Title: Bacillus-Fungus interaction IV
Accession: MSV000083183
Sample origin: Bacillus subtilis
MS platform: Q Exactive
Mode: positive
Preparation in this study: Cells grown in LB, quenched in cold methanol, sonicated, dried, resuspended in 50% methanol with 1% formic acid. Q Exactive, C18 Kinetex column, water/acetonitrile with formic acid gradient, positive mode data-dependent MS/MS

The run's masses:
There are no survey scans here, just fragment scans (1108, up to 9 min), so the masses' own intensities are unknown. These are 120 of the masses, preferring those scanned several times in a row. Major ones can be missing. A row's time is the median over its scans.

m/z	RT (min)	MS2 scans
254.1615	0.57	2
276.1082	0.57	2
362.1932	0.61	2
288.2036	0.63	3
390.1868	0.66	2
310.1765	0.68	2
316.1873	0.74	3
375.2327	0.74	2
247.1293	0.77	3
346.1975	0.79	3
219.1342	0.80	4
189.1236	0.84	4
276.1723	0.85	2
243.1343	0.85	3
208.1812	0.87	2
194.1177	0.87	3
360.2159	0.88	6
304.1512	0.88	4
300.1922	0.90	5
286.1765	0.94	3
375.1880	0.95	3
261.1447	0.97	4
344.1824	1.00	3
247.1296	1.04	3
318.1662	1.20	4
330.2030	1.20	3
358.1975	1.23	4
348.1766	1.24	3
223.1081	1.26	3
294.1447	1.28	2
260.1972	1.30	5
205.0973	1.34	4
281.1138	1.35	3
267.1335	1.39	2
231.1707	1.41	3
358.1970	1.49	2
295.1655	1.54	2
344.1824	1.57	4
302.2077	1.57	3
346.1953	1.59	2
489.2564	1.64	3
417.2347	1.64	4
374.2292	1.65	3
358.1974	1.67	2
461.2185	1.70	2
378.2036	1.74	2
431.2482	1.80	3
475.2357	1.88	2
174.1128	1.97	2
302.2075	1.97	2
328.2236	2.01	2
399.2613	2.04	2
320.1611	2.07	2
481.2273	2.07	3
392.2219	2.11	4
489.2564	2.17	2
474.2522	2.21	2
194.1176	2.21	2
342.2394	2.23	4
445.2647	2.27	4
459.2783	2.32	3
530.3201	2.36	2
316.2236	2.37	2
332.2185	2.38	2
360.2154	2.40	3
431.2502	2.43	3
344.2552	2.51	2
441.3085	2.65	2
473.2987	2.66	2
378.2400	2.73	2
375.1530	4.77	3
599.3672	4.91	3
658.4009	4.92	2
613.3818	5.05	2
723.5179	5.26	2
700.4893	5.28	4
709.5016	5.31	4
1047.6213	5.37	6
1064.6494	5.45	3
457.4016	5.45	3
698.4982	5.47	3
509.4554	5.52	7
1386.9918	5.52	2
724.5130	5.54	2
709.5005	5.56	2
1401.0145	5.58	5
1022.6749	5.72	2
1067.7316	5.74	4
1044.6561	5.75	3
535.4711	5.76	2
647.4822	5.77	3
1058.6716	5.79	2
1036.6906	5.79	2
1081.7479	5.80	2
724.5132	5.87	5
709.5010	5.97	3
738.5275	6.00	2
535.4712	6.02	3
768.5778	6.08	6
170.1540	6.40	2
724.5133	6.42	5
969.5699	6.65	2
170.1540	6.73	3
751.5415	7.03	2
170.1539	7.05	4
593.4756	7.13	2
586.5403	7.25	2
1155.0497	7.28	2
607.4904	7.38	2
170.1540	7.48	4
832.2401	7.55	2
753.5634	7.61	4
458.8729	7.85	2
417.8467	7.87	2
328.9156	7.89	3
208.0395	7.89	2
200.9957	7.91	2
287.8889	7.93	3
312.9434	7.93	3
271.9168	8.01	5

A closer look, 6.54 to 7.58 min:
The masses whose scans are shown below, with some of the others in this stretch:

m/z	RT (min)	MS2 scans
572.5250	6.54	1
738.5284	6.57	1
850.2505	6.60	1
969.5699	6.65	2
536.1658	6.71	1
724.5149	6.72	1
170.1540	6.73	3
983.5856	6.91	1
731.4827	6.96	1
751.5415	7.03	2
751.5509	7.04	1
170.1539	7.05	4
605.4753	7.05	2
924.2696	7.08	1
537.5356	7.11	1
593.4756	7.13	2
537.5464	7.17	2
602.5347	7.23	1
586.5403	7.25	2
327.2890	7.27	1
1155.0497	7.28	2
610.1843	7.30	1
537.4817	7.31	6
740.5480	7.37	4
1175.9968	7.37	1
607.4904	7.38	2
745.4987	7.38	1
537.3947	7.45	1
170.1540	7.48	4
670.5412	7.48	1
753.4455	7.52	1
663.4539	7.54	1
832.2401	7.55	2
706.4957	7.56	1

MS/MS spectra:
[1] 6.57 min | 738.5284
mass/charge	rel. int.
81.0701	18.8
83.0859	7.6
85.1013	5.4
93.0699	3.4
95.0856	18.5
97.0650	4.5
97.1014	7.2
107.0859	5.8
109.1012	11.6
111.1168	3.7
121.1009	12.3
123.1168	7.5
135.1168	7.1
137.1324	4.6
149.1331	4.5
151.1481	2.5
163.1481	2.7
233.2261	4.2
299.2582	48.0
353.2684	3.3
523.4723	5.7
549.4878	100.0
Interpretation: PG 32:1, C38H73O10P, [M+NH4]+; phosphatidylglycerol (or its isomer BMP) by its class-specific fragments.
Fragment ions:
81.0701 = C6H9+
83.0859 = C6H11+
85.1013 = C6H13+
95.0856 = C7H11+
97.0650 = C6H9O+
97.1014 = C7H13+
107.0859 = C8H11+
109.1012 = C8H13+
121.1009 = C9H13+
123.1168 = C9H15+
135.1168 = C10H15+
137.1324 = C10H17+
149.1331 = C11H17+
233.2261 = C17H29+
299.2582 = C18H35O3+
523.4723 = C33H63O4+
549.4878 = C35H65O4+

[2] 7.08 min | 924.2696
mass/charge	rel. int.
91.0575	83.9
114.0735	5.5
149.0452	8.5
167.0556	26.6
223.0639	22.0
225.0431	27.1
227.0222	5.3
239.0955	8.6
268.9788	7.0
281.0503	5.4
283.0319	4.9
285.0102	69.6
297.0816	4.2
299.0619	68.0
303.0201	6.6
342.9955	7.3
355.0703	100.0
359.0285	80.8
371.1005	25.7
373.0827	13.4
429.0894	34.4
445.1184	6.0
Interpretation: Likely siloxane background ion.

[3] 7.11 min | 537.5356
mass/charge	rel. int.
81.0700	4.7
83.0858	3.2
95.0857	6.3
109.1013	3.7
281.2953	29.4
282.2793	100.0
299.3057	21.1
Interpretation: Likely N-[2-(hexadecanoylamino)ethyl]hexadecanamide, CCCCCCCCCCCCCCCC(=O)NCCNC(=O)CCCCCCCCCCCCCCC or a close isomer (C34H68N2O2, [M+H]+). Class: Fatty Acyls.
Fragment ions:
81.0700 = C6H9+
95.0857 = C7H11+
281.2953 = C18H37N2+
282.2793 = C18H36NO+
299.3057 = C18H39N2O+

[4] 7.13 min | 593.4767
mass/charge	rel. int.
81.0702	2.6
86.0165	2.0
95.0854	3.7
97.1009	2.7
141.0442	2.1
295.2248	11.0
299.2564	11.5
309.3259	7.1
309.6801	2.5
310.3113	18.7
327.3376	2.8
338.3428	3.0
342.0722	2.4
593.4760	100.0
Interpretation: Ion formula probably C34H66NaO6+. Another ion of the same compound would help confirm this.

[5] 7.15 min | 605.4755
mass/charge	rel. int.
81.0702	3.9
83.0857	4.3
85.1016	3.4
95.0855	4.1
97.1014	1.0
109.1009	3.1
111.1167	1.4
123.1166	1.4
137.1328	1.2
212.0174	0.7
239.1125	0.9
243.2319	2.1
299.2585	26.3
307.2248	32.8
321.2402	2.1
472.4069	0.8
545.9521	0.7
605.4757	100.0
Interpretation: Ion formula probably C35H66NaO6+.
Fragment ions:
81.0702 = C6H9+
83.0857 = C6H11+
85.1016 = C6H13+
95.0855 = C7H11+
109.1009 = C8H13+
111.1167 = C8H15+
123.1166 = C9H15+
243.2319 = C15H31O2+
299.2585 = C18H35O3+
307.2248 = C17H32NaO3+
321.2402 = C18H34NaO3+
605.4757 = C35H66NaO6+ (precursor)

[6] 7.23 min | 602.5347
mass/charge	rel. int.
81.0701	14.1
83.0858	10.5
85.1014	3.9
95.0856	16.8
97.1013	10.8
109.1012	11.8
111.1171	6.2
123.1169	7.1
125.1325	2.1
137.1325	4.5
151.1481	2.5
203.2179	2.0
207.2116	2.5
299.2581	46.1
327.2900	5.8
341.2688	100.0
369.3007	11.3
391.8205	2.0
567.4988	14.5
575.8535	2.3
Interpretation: Likely formula C35H68O6 ([M+NH4]+, ion C35H72NO6+).
Fragment ions:
81.0701 = C6H9+
83.0858 = C6H11+
95.0856 = C7H11+
97.1013 = C7H13+
109.1012 = C8H13+
111.1171 = C8H15+
123.1169 = C9H15+
137.1325 = C10H17+
299.2581 = C18H35O3+
327.2900 = C20H39O3+
567.4988 = C35H67O5+ loss of H2O + NH3

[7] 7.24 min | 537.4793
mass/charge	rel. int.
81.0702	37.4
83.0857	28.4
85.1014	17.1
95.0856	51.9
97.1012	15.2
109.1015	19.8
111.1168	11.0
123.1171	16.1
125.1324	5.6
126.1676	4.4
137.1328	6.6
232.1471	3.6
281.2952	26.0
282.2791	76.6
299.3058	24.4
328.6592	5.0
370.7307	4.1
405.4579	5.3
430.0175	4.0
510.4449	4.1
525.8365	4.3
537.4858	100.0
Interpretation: Candidate ion formulas, none certain: C36H61N2O+ 0.49. Low-mass fragments fit 137.1328 C10H17+, 125.1324 C9H17+, 123.1171 C9H15+, 111.1168 C8H15+, 109.1015 C8H13+, 97.1012 C7H13+, 95.0856 C7H11+, 85.1014 C6H13+, 83.0857 C6H11+, 81.0702 C6H9+.

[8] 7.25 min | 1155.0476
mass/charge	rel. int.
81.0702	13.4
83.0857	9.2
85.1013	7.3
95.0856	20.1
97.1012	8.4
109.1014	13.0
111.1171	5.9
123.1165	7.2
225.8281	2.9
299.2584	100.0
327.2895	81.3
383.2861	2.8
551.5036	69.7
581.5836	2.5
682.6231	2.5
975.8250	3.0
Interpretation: Ion formula probably C70H140NO10+.
Fragment ions:
81.0702 = C6H9+
83.0857 = C6H11+
85.1013 = C6H13+
95.0856 = C7H11+
97.1012 = C7H13+
109.1014 = C8H13+
111.1171 = C8H15+
123.1165 = C9H15+
299.2584 = C18H35O3+
327.2895 = C20H39O3+

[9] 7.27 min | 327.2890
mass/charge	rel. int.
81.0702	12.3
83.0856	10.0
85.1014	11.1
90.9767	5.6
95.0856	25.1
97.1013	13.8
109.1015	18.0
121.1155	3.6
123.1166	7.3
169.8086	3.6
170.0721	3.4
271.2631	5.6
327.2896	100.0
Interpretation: Tentatively the lipid MG 17:0 (C20H40O4, [M+H-H2O]+).
Fragment ions:
81.0702 = C6H9+
83.0856 = C6H11+
85.1014 = C6H13+
95.0856 = C7H11+
97.1013 = C7H13+
109.1015 = C8H13+
123.1166 = C9H15+
271.2631 = C17H35O2+ loss of C3H4O
327.2896 = C20H39O3+ (precursor)

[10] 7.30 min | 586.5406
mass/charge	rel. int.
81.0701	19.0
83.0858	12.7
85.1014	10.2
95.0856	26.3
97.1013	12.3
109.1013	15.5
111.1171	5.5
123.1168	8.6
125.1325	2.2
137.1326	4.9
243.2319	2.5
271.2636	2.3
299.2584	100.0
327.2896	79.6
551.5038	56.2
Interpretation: The fragments point to diacylglycerol: DG 15:0_17:0, C35H68O5, [M+NH4]+. Branching and the place of the chain on the backbone are not determined.
Fragment ions:
81.0701 = C6H9+
83.0858 = C6H11+
85.1014 = C6H13+
95.0856 = C7H11+
97.1013 = C7H13+
109.1013 = C8H13+
111.1171 = C8H15+
123.1168 = C9H15+
137.1326 = C10H17+
299.2584 = C18H35O3+
327.2896 = C20H39O3+
551.5038 = C35H67O4+ loss of H2O + NH3

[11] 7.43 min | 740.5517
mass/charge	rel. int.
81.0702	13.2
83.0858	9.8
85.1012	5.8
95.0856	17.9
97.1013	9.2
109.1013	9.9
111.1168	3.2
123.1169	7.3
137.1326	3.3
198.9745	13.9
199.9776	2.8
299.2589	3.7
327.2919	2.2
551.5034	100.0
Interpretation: Candidate ion formulas, none certain: C38H78NO12+ 0.73. Assuming C38H78NO12+: fragment formulas: 551.5034 C35H67O4+, 123.1169 C9H15+, 109.1013 C8H13+, 97.1013 C7H13+, 95.0856 C7H11+, 85.1012 C6H13+, 83.0858 C6H11+, 81.0702 C6H9+.

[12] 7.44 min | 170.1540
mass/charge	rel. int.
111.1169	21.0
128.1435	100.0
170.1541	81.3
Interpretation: Likely formula C10H19NO ([M+H]+, ion C10H20NO+).
Candidates for C10H19NO [M+H]+, with the chance of each:
N-oct-7-enylacetamide, C=CCCCCCCNC(C)=O, p=0.17
other, p=0.83
Fragment ions:
111.1169 = C8H15+ loss of C2H5NO
128.1435 = C8H18N+ loss of C2H2O
170.1541 = C10H20NO+ (precursor)

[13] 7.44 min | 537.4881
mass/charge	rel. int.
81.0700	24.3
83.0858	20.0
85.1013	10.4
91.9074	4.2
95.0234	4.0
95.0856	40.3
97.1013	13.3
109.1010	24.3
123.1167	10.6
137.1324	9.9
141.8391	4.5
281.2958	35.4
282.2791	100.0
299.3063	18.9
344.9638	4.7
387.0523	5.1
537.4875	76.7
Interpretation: Low-mass fragments fit 137.1324 C10H17+, 123.1167 C9H15+, 109.1010 C8H13+, 97.1013 C7H13+, 95.0856 C7H11+, 85.1013 C6H13+, 83.0858 C6H11+, 81.0700 C6H9+.

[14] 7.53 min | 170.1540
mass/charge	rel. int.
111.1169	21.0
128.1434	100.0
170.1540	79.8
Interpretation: Likely formula C10H19NO ([M+H]+, ion C10H20NO+).
Fragment ions:
111.1169 = C8H15+ loss of C2H5NO
128.1434 = C8H18N+ loss of C2H2O
170.1540 = C10H20NO+ (precursor)

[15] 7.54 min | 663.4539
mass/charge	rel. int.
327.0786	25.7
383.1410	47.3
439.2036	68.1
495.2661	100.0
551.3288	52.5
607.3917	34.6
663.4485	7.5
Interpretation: Putatively Tris(2,4-di-tert-butylphenyl)phosphate (C42H63O4P, [M+H]+): CC(C)(C)c1ccc(OP(=O)(Oc2ccc(C(C)(C)C)cc2C(C)(C)C)Oc2ccc(C(C)(C)C)cc2C(C)(C)C)c(C(C)(C)C)c1. Belongs to Organic phosphoric acids and derivatives.
Fragment ions:
383.1410 = C22H24O4P+
439.2036 = C26H32O4P+
495.2661 = C30H40O4P+ loss of C12H24
551.3288 = C34H48O4P+ loss of C8H16
607.3917 = C38H56O4P+ loss of C4H8
663.4485 = C42H64O4P+ (precursor)

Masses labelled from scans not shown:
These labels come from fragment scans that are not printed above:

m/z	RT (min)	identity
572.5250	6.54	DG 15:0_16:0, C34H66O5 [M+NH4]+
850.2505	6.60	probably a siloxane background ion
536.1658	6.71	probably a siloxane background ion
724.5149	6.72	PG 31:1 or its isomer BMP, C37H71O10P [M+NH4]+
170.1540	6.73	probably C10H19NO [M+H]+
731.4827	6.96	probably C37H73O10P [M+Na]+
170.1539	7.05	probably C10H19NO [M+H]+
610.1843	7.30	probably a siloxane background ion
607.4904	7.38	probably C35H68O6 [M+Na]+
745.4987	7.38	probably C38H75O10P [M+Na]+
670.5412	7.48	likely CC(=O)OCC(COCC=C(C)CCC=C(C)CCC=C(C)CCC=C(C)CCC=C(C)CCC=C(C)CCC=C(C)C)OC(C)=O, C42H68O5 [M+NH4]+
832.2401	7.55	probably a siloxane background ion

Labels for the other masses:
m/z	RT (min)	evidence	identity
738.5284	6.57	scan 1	PG 32:1 or its isomer BMP, C38H73O10P [M+NH4]+
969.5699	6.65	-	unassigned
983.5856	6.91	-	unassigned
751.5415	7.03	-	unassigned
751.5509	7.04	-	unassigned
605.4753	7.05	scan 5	tentatively C35H66NaO6+
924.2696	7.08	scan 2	probably a siloxane background ion
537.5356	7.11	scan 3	likely N-[2-(hexadecanoylamino)ethyl]hexadecanamide or an isomer, C34H68N2O2 [M+H]+, usually a lab contaminant
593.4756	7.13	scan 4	tentatively C34H66NaO6+
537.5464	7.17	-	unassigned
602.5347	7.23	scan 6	probably C35H68O6 [M+NH4]+
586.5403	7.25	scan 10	DG 15:0_17:0, C35H68O5 [M+NH4]+
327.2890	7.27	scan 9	tentatively MG 17:0, C20H40O4 [M+H-H2O]+
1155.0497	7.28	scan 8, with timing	probably [2M+NH4]+ of the molecule that gives 586.5403 (DG 15:0_17:0)
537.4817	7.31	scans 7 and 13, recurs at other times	unassigned (perhaps background, or a peak's tail)
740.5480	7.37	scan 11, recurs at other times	unassigned (perhaps background, or a peak's tail)
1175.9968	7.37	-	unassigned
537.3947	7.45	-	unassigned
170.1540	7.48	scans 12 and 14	probably C10H19NO [M+H]+
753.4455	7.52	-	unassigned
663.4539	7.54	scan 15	putatively Tris(2,4-di-tert-butylphenyl)phosphate, C42H63O4P [M+H]+, usually a lab contaminant
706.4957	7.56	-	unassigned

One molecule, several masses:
- At 7.25 min, 2 masses probably come from one molecule, DG 15:0_17:0 (C35H68O5): 586.5403 [M+NH4]+ and 1155.0497 [2M+NH4]+.